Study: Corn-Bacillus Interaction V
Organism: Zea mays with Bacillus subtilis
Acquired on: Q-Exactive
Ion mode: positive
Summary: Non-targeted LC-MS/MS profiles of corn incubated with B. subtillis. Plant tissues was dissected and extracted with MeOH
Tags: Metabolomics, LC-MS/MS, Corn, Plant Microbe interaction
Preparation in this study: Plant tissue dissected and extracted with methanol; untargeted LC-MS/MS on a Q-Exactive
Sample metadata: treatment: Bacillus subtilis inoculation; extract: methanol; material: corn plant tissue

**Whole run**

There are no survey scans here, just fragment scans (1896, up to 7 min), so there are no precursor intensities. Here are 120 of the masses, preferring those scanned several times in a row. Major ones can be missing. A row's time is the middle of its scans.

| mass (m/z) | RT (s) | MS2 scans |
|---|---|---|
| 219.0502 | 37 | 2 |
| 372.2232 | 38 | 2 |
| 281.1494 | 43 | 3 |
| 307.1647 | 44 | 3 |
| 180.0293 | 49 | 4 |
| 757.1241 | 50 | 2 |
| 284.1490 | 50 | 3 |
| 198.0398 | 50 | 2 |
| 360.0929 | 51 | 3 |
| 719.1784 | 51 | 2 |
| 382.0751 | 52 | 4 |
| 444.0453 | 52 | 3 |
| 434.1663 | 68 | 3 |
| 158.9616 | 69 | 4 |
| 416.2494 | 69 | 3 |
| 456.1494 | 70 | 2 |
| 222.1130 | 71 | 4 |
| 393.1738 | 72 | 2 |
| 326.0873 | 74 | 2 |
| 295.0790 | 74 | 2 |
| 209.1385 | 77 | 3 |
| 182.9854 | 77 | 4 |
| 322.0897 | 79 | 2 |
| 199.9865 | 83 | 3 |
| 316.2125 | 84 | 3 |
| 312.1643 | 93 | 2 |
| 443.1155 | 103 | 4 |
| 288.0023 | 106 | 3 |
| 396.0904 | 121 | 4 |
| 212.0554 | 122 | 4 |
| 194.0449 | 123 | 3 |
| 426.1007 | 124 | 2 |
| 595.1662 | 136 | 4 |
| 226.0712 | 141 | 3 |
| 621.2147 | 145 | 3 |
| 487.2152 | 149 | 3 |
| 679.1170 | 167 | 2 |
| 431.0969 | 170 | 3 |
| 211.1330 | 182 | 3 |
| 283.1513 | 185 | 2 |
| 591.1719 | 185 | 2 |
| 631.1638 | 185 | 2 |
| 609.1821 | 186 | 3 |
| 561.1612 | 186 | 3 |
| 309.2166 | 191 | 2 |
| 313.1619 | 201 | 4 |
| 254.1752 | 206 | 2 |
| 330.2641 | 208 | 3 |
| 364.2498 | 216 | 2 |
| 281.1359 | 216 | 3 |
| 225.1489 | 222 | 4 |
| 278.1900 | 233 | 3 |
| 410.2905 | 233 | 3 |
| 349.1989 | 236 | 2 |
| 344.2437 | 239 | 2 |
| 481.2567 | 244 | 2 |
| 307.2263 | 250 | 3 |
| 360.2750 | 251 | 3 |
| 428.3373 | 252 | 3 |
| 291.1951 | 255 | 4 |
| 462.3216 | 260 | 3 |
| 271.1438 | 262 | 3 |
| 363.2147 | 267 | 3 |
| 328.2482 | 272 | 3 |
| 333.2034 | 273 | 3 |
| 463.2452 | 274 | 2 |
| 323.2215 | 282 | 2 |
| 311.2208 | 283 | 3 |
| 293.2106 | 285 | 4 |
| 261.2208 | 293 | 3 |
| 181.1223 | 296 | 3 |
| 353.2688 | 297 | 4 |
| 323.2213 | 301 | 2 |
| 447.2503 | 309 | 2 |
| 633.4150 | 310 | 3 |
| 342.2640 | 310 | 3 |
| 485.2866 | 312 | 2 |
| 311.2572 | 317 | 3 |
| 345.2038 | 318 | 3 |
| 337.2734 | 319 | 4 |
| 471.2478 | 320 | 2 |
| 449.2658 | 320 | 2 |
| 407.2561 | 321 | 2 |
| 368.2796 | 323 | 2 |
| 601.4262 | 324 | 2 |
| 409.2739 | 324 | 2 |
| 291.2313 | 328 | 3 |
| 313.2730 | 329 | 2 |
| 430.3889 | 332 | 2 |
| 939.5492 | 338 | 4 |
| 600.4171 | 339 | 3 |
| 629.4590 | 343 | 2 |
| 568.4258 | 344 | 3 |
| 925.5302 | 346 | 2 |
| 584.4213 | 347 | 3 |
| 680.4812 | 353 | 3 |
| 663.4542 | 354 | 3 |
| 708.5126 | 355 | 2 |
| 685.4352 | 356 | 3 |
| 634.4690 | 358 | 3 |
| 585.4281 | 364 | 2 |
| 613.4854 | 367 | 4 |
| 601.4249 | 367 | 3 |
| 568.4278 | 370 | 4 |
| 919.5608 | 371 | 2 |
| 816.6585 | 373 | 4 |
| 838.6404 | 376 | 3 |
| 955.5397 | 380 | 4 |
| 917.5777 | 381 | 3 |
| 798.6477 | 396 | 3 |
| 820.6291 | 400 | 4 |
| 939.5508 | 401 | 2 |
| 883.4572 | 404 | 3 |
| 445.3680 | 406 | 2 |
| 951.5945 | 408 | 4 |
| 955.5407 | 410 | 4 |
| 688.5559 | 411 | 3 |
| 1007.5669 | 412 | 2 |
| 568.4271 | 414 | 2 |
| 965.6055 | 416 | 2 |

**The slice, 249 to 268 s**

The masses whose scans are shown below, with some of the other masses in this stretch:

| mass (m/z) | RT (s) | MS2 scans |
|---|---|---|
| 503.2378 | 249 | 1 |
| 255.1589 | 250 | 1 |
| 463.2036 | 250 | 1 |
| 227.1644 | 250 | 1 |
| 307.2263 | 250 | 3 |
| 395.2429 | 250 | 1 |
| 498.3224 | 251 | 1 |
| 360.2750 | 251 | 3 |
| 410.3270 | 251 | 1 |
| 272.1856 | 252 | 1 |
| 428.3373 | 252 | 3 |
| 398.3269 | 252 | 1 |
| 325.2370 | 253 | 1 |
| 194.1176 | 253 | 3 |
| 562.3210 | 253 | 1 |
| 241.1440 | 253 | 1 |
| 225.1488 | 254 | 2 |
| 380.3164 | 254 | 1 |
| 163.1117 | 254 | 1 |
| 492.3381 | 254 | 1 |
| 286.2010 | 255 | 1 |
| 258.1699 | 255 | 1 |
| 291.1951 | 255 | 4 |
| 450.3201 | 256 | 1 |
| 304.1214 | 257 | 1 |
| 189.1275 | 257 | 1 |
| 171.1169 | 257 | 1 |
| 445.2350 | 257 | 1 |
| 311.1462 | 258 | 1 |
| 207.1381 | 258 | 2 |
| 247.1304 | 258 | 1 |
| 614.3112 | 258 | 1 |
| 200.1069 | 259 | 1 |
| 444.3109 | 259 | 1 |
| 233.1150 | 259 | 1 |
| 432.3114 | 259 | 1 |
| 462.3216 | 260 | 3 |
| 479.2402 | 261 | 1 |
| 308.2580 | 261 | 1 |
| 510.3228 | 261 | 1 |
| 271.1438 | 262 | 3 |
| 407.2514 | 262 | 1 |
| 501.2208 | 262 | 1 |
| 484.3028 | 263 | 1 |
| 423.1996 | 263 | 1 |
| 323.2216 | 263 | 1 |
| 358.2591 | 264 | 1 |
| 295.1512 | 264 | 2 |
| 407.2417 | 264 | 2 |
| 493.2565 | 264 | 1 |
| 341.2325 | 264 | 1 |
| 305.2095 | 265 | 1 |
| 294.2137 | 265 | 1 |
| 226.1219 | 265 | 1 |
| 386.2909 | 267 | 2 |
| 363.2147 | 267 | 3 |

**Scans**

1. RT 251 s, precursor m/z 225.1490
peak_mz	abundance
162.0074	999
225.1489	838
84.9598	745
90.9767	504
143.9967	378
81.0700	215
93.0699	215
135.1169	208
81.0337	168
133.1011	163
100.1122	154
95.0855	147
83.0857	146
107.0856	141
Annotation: Likely formula C13H20O3 ([M+H]+, ion C13H21O3+).

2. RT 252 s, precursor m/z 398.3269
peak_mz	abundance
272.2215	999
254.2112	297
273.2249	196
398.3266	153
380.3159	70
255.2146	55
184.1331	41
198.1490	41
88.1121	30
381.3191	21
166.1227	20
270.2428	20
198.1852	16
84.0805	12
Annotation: Ion formula probably C23H44NO4+.
Annotated peaks: 398.3266 precursor; 380.3159 C23H42NO3+ (H2O lost); 272.2215 C15H30NO3+; 254.2112 C15H28NO2+; 198.1490 C11H20NO2+; 184.1331 C10H18NO2+

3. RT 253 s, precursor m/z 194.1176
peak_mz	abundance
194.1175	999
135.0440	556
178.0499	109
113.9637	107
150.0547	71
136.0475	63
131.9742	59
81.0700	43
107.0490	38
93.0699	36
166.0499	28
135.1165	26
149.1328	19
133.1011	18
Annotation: Likely formula C11H15NO2 ([M+H]+, ion C11H16NO2+).
Annotated peaks: 194.1175 precursor; 150.0547 C8H8NO2+ (C3H8 lost); 135.1165 C10H15+ (CHNO2 lost); 135.0440 C8H7O2+ (C3H9N lost); 107.0490 C7H7O+ (C4H9NO lost); 93.0699 C7H9+; 81.0700 C6H9+

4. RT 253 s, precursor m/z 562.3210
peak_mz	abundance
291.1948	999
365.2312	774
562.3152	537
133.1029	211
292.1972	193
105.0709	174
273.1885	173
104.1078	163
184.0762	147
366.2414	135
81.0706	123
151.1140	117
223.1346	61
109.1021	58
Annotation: Small ions: 109.1021 C8H13+, 105.0709 C8H9+, 104.1078 C5H14NO+, 81.0706 C6H9+.

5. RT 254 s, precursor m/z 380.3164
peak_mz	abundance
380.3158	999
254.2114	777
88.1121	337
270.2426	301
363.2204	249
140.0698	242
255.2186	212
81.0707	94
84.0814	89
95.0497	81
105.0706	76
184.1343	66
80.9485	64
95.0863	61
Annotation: Ion formula probably C23H42NO3+.
Annotated peaks: 380.3158 precursor; 270.2426 C16H32NO2+; 254.2114 C15H28NO2+; 184.1343 C10H18NO2+; 140.0698 C7H10NO2+; 105.0706 C8H9+; 95.0863 C7H11+; 95.0497 C6H7O+; 88.1121 C5H14N+; 84.0814 C5H10N+; 81.0707 C6H9+

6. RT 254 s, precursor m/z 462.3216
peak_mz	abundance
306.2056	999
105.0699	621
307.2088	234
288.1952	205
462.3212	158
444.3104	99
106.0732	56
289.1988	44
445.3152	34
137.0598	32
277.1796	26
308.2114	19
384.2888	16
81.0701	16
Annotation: Ion formula probably C27H44NO5+. This scan alone may not settle the call.
Annotated peaks: 462.3212 precursor; 444.3104 C27H42NO4+ (H2O lost); 306.2056 C18H28NO3+; 288.1952 C18H26NO2+; 105.0699 C8H9+

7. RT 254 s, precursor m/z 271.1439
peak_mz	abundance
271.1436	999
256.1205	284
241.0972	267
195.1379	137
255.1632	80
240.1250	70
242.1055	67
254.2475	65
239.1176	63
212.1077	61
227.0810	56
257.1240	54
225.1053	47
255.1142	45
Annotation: Candidate ion formulas, none certain: C16H19N2O2+ 0.85. The first would be C16H18N2O2 as [M+H]+. Under C16H19N2O2+: fragment formulas: 255.1142 C15H15N2O2+, 241.0972 C14H13N2O2+, 239.1176 C15H15N2O+, 227.0810 C13H11N2O2+, 212.1077 C14H14NO+. Mass differences fit CH4O to 239.1176.

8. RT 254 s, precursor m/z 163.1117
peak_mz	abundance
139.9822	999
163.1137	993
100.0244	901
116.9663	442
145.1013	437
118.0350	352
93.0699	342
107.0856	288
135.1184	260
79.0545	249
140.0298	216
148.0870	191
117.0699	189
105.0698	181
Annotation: Mass differences fit H2O to 145.1013, C2H6O to 117.0699. Small ions: 145.1013 C11H13+, 117.0699 C9H9+, 107.0856 C8H11+, 105.0698 C8H9+, 93.0699 C7H9+, 79.0545 C6H7+.

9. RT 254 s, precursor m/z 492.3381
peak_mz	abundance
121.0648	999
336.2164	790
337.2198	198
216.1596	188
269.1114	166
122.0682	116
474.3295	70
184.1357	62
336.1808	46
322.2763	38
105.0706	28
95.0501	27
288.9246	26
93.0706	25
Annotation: No confident match or formula.

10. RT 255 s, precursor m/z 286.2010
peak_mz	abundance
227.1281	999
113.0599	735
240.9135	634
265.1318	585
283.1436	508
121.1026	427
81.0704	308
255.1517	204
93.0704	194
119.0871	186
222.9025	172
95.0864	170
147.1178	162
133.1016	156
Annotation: Likely formula C15H24O4 ([M+NH4]+, ion C15H28NO4+).

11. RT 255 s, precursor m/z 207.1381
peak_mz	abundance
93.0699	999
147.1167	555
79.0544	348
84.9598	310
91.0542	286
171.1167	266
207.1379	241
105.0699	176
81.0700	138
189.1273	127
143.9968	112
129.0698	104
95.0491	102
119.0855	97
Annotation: Appears at about the same time as scan 1, and together they fit one molecule, C13H20O3, as [M+H]+ there and [M+H-H2O]+ here. So this ion is probably C13H19O2+.
Annotated peaks: 207.1379 precursor; 189.1273 C13H17O+ (H2O lost); 171.1167 C13H15+ (2 H2O lost); 147.1167 C11H15+ (C2H4O2 lost); 129.0698 C10H9+; 119.0855 C9H11+ (C4H8O2 lost); 105.0699 C8H9+; 95.0491 C6H7O+; 93.0699 C7H9+; 91.0542 C7H7+; 81.0700 C6H9+; 79.0544 C6H7+

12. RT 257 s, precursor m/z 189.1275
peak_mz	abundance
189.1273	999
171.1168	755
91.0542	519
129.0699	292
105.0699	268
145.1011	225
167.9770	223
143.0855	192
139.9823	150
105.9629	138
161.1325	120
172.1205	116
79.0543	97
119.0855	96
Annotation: Elutes with scan 1, and together they fit one molecule, C13H20O3, as [M+H]+ there and [M+H-2H2O]+ here. So this ion is probably C13H17O+.
Annotated peaks: 189.1273 precursor; 171.1168 C13H15+ (H2O lost); 161.1325 C12H17+ (CO lost); 145.1011 C11H13+ (C2H4O lost); 143.0855 C11H11+ (C2H6O lost); 129.0699 C10H9+ (C3H8O lost); 119.0855 C9H11+ (C4H6O lost); 105.0699 C8H9+ (C5H8O lost); 91.0542 C7H7+ (C6H10O lost); 79.0543 C6H7+

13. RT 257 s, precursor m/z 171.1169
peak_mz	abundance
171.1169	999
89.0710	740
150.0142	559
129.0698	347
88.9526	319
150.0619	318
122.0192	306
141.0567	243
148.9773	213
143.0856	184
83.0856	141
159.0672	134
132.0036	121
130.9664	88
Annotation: Composition C13H15+; not identified further. This ion alone may not settle the call. Some main peaks are unassigned, so the spectrum may be mixed.

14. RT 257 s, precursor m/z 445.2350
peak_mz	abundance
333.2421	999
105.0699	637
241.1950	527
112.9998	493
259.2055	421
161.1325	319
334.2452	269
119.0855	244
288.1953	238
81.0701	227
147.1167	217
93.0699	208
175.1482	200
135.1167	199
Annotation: Likely formula C22H37O7P ([M+H]+, ion C22H38O7P+).
Candidates for C22H37O7P [M+H]+, with the chance of each: CCC=CCC=CCC=CCC=CCCCCC(=O)OCC(O)COP(=O)(O)OC (in silico) 0.08; CCC=CCC=CCC=CCC=CCCCCC(=O)OC(CO)COP(=O)(O)OC (in silico) 0.03; other 0.89
Annotated peaks: 333.2421 C21H33O3+; 259.2055 C18H27O+; 241.1950 C18H25+; 175.1482 C13H19+; 161.1325 C12H17+; 147.1167 C11H15+; 135.1167 C10H15+; 119.0855 C9H11+; 112.9998 CH6O4P+; 105.0699 C8H9+; 93.0699 C7H9+; 81.0701 C6H9+

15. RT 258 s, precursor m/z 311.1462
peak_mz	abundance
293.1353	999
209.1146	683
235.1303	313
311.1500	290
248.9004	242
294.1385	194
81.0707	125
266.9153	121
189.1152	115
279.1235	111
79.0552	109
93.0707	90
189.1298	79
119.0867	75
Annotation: Likely formula C14H24O6 ([M+Na]+, ion C14H24NaO6+).
Annotated peaks: 311.1500 precursor; 293.1353 C14H22NaO5+ (H2O lost); 235.1303 C12H20NaO3+ (C2H4O3 lost); 209.1146 C10H18NaO3+; 93.0707 C7H9+; 81.0707 C6H9+; 79.0552 C6H7+

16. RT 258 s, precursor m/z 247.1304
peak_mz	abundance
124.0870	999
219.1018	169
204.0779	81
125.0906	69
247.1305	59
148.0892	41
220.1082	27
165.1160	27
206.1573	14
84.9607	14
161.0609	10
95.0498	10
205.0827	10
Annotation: Appears at about the same time as scan 1, and the two masses fit one molecule, C13H20O3, as [M+H]+ there and [M+Na]+ here. That would make the ion C13H20NaO3+.

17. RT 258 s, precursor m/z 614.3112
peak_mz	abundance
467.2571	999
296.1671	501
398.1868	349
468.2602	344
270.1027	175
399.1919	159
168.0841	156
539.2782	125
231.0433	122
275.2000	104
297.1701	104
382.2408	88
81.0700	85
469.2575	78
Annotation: Likely formula C29H47N3O9S ([M+H]+, ion C29H48N3O9S+). Likely class: Carboxylic acids and derivatives. This ion alone may not settle the call.
Annotated peaks: 539.2782 C27H43N2O7S+ (C2H5NO2 lost); 382.2408 C21H36NO3S+; 296.1671 C16H26NO2S+; 275.2000 C18H27O2+; 270.1027 C18H12N3+; 168.0841 C9H14NS+; 81.0700 C6H9+

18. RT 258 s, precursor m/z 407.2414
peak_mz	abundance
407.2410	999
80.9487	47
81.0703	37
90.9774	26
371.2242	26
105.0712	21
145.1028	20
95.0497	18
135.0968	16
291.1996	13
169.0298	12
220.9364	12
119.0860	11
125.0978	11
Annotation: Composition C21H36NaO6+; not identified further. This scan alone may not settle the call.

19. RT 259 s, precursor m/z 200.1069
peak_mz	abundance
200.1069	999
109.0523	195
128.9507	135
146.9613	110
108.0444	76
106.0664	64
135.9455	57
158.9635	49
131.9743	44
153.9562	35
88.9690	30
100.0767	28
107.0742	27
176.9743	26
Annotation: Composition C13H14NO+; not identified further. This scan alone may not settle the call.

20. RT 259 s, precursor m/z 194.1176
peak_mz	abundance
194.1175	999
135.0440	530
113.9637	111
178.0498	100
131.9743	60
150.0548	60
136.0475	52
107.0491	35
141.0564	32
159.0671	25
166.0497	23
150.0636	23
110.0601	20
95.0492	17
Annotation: Likely formula C11H15NO2 ([M+H]+, ion C11H16NO2+).
Annotated peaks: 194.1175 precursor; 150.0548 C8H8NO2+ (C3H8 lost); 135.0440 C8H7O2+ (C3H9N lost); 107.0491 C7H7O+ (C4H9NO lost)

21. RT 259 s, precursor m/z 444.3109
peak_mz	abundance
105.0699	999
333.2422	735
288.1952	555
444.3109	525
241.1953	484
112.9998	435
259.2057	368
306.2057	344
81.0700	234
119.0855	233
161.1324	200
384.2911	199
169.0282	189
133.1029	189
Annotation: Mass differences fit C2H4O2 to 384.2911. Small ions: 161.1324 C12H17+, 119.0855 C9H11+, 105.0699 C8H9+, 81.0700 C6H9+.

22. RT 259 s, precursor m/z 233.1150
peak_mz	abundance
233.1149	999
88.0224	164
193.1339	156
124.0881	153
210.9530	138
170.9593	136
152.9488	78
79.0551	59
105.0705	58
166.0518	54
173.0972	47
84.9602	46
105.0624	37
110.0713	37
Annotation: Composition C12H18NaO3+; not identified further. This ion alone may not settle the call.

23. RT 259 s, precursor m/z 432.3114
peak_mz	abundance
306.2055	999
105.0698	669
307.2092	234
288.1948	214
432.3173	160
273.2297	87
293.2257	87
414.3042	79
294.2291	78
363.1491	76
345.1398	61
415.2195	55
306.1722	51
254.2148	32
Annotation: Likely formula C26H41NO4 ([M+H]+, ion C26H42NO4+).
Annotated peaks: 306.2055 C18H28NO3+; 306.1722 C17H24NO4+; 288.1948 C18H26NO2+; 105.0698 C8H9+

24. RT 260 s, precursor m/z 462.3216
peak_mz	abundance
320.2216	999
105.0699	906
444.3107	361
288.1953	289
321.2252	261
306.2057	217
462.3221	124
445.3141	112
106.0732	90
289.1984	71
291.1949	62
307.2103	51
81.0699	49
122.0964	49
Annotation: Ion formula probably C27H44NO5+. This scan alone may not settle the call.
Annotated peaks: 462.3221 precursor; 444.3107 C27H42NO4+ (H2O lost); 320.2216 C19H30NO3+; 306.2057 C18H28NO3+; 291.1949 C18H27O3+; 288.1953 C18H26NO2+; 122.0964 C8H12N+; 105.0699 C8H9+; 81.0699 C6H9+

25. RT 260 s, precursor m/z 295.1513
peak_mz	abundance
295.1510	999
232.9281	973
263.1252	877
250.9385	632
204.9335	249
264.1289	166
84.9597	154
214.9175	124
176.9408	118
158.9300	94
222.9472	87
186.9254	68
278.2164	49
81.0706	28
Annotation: Likely formula C14H24O5 ([M+Na]+, ion C14H24NaO5+). Some main peaks are unassigned, so the spectrum may be mixed.

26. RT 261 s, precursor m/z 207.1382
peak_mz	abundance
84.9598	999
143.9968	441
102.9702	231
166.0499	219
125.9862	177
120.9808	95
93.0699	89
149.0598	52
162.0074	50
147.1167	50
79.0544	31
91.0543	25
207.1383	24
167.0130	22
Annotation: Appears at about the same time as scan 1, and together they fit one molecule, C13H20O3, as [M+H]+ there and [M+H-H2O]+ here. So this ion is probably C13H19O2+.

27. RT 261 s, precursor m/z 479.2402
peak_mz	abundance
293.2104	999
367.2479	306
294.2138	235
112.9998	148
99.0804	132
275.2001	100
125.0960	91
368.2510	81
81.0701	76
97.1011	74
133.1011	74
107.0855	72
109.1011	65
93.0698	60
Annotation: Small ions: 133.1011 C10H13+, 109.1011 C8H13+, 107.0855 C8H11+, 97.1011 C7H13+, 93.0698 C7H9+, 81.0701 C6H9+.

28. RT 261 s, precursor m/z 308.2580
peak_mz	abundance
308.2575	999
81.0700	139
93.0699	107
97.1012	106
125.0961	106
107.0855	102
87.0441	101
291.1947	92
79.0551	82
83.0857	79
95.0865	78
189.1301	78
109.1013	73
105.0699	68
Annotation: Composition C19H34NO2+; not identified further.
Annotated peaks: 308.2575 precursor; 125.0961 C8H13O+; 109.1013 C8H13+; 107.0855 C8H11+; 105.0699 C8H9+; 97.1012 C7H13+; 95.0865 C7H11+; 93.0699 C7H9+; 87.0441 C4H7O2+; 83.0857 C6H11+; 81.0700 C6H9+; 79.0551 C6H7+

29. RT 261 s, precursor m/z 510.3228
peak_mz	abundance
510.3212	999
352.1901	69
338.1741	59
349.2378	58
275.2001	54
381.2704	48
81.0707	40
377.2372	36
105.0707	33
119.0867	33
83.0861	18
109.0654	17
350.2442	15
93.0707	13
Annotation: Ion formula probably C28H48NO5S+. This scan alone may not settle the call.
Annotated peaks: 510.3212 precursor; 381.2704 C22H39NO2S+•; 377.2372 C19H37O5S+; 350.2442 C21H34O4+•; 349.2378 C21H33O4+; 275.2001 C18H27O2+; 109.0654 C7H9O+; 105.0707 C8H9+; 93.0707 C7H9+; 83.0861 C6H11+; 81.0707 C6H9+

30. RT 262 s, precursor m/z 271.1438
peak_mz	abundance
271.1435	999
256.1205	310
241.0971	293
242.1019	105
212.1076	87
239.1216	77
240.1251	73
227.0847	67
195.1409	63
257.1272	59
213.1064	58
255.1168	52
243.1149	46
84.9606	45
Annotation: Likely formula C16H18N2O2 ([M+H]+, ion C16H19N2O2+). This scan alone may not settle the call.
Annotated peaks: 271.1435 precursor; 257.1272 C15H17N2O2+ (CH2 lost); 256.1205 C15H16N2O2+•; 241.0971 C14H13N2O2+ (C2H6 lost); 240.1251 C15H16N2O+•; 212.1076 C14H14NO+ (C2H5NO lost)

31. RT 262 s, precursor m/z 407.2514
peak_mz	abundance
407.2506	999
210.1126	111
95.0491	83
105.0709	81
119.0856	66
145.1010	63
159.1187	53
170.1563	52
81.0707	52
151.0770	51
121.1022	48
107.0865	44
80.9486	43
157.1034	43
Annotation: Small ions: 145.1010 C11H13+, 121.1022 C9H13+, 119.0856 C9H11+, 107.0865 C8H11+, 105.0709 C8H9+, 81.0707 C6H9+.

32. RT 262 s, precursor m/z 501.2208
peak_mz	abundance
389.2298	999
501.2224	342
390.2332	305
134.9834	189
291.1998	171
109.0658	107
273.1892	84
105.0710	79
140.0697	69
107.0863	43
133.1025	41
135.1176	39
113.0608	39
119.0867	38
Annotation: Small ions: 109.0658 C7H9O+, 105.0710 C8H9+.

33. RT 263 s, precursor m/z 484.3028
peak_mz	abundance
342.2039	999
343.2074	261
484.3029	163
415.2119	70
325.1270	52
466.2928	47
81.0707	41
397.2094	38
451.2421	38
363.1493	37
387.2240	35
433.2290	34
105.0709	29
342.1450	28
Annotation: Ion formula probably C27H43NNaO5+. This ion alone may not settle the call.
Annotated peaks: 484.3029 precursor; 466.2928 C27H41NNaO4+ (H2O lost); 342.2039 C19H29NNaO3+; 81.0707 C6H9+

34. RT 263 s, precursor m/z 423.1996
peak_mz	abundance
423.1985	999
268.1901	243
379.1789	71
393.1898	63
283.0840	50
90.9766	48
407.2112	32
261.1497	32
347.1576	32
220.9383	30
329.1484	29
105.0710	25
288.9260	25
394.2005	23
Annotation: Mass differences fit CH2O to 393.1898. Small ions: 105.0710 C8H9+.

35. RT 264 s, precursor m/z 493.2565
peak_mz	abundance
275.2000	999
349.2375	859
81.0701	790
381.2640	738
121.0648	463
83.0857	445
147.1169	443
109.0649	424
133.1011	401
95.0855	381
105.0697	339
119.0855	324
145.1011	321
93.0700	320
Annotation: Candidate ion formulas, none certain: C23H42O9P+ 0.33. Small ions: 147.1169 C11H15+, 145.1011 C11H13+, 133.1011 C10H13+, 119.0855 C9H11+, 105.0697 C8H9+, 95.0855 C7H11+, 93.0700 C7H9+, 83.0857 C6H11+, 81.0701 C6H9+.

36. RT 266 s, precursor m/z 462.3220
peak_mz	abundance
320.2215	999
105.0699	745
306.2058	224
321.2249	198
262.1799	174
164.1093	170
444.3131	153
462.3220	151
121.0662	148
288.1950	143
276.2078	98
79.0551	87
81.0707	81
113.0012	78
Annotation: Ion formula probably C27H44NO5+.
Annotated peaks: 462.3220 precursor; 444.3131 C27H42NO4+ (H2O lost); 320.2215 C19H30NO3+; 306.2058 C18H28NO3+; 288.1950 C18H26NO2+; 262.1799 C16H24NO2+; 105.0699 C8H9+; 81.0707 C6H9+; 79.0551 C6H7+

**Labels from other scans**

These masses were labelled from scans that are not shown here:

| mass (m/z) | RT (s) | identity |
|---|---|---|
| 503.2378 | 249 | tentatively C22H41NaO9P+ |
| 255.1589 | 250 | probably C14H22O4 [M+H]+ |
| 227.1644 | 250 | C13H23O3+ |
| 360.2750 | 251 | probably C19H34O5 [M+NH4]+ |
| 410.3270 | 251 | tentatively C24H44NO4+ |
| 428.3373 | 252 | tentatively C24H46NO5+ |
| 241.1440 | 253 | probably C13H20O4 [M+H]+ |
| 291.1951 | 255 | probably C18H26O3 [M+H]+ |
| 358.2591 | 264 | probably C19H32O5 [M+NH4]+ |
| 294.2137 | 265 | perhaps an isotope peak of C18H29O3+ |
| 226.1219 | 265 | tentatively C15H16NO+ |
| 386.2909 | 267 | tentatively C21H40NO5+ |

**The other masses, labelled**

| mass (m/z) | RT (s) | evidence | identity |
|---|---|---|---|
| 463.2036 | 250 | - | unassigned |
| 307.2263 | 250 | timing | probably [M+H-2H2O]+ of the molecule that gives 360.2750 (C19H34O5) |
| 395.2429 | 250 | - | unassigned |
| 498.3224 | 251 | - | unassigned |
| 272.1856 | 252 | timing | probably [M+NH4]+ of the molecule that gives 255.1589 (C14H22O4) |
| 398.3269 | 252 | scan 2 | tentatively C23H44NO4+ |
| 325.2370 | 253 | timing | probably [M+H-H2O]+ of the molecule that gives 360.2750 (C19H34O5) |
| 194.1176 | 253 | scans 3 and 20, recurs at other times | probably C11H15NO2 [M+H]+ (perhaps background, or a peak's tail) |
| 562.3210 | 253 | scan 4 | unassigned |
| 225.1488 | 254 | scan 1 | probably C13H20O3 [M+H]+ |
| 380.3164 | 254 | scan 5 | tentatively C23H42NO3+ |
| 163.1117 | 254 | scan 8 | unassigned |
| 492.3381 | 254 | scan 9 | unassigned |
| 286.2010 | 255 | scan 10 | probably C15H24O4 [M+NH4]+ |
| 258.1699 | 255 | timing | probably [M+NH4]+ of the molecule that gives 241.1440 (C13H20O4) |
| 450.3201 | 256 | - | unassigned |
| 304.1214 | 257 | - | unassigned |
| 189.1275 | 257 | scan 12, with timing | probably [M+H-2H2O]+ of the molecule that gives 225.1488 (C13H20O3) |
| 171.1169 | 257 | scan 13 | probably C13H15+ (the spectrum may be mixed) |
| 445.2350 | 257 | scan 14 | probably C22H37O7P [M+H]+ |
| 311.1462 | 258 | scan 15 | probably C14H24O6 [M+Na]+ |
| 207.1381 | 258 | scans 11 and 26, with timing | probably [M+H-H2O]+ of the molecule that gives 225.1488 (C13H20O3) |
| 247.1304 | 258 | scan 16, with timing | probably [M+Na]+ of the molecule that gives 225.1488 (C13H20O3) |
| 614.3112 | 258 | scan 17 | probably C29H47N3O9S [M+H]+ |
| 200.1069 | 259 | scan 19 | probably C13H14NO+ |
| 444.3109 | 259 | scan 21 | unassigned |
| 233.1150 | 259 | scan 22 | probably C12H18NaO3+ |
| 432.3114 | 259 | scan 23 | probably C26H41NO4 [M+H]+ |
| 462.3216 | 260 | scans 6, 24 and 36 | tentatively C27H44NO5+ |
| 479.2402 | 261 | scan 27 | unassigned |
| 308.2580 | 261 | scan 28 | C19H34NO2+ |
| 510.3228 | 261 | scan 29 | tentatively C28H48NO5S+ |
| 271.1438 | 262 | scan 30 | probably C16H18N2O2 [M+H]+ |
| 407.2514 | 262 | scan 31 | unassigned |
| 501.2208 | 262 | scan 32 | unassigned |
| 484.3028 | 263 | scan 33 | tentatively C27H43NNaO5+ |
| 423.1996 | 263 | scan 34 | unassigned |
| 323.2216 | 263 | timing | probably [M+H-H2O]+ of the molecule that gives 358.2591 (C19H32O5) |
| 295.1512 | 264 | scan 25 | probably C14H24O5 [M+Na]+ (the spectrum may be mixed) |
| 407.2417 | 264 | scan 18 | probably C21H36NaO6+ |
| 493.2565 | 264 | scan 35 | unassigned |
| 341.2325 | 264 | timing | probably [M+H]+ of the molecule that gives 358.2591 (C19H32O5) |
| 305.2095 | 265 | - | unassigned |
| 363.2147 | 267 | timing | probably [M+Na]+ of the molecule that gives 358.2591 (C19H32O5) |

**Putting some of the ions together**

- At 250 s, 2 masses probably come from one molecule, C14H22O4: 255.1589 [M+H]+ and 272.1856 [M+NH4]+.
- At 251 s, 3 masses probably come from one molecule, C19H34O5: 360.2750 [M+NH4]+, 325.2370 [M+H-H2O]+ and 307.2263 [M+H-2H2O]+.
- At 253 s, 2 masses probably come from one molecule, C13H20O4: 241.1440 [M+H]+ and 258.1699 [M+NH4]+.
- At 254 s, 4 masses probably come from one molecule, C13H20O3: 225.1488 [M+H]+, 247.1304 [M+Na]+, 207.1381 [M+H-H2O]+ and 189.1275 [M+H-2H2O]+.
- At 264 s, 4 masses probably come from one molecule, C19H32O5: 358.2591 [M+NH4]+, 341.2325 [M+H]+, 363.2147 [M+Na]+ and 323.2216 [M+H-H2O]+.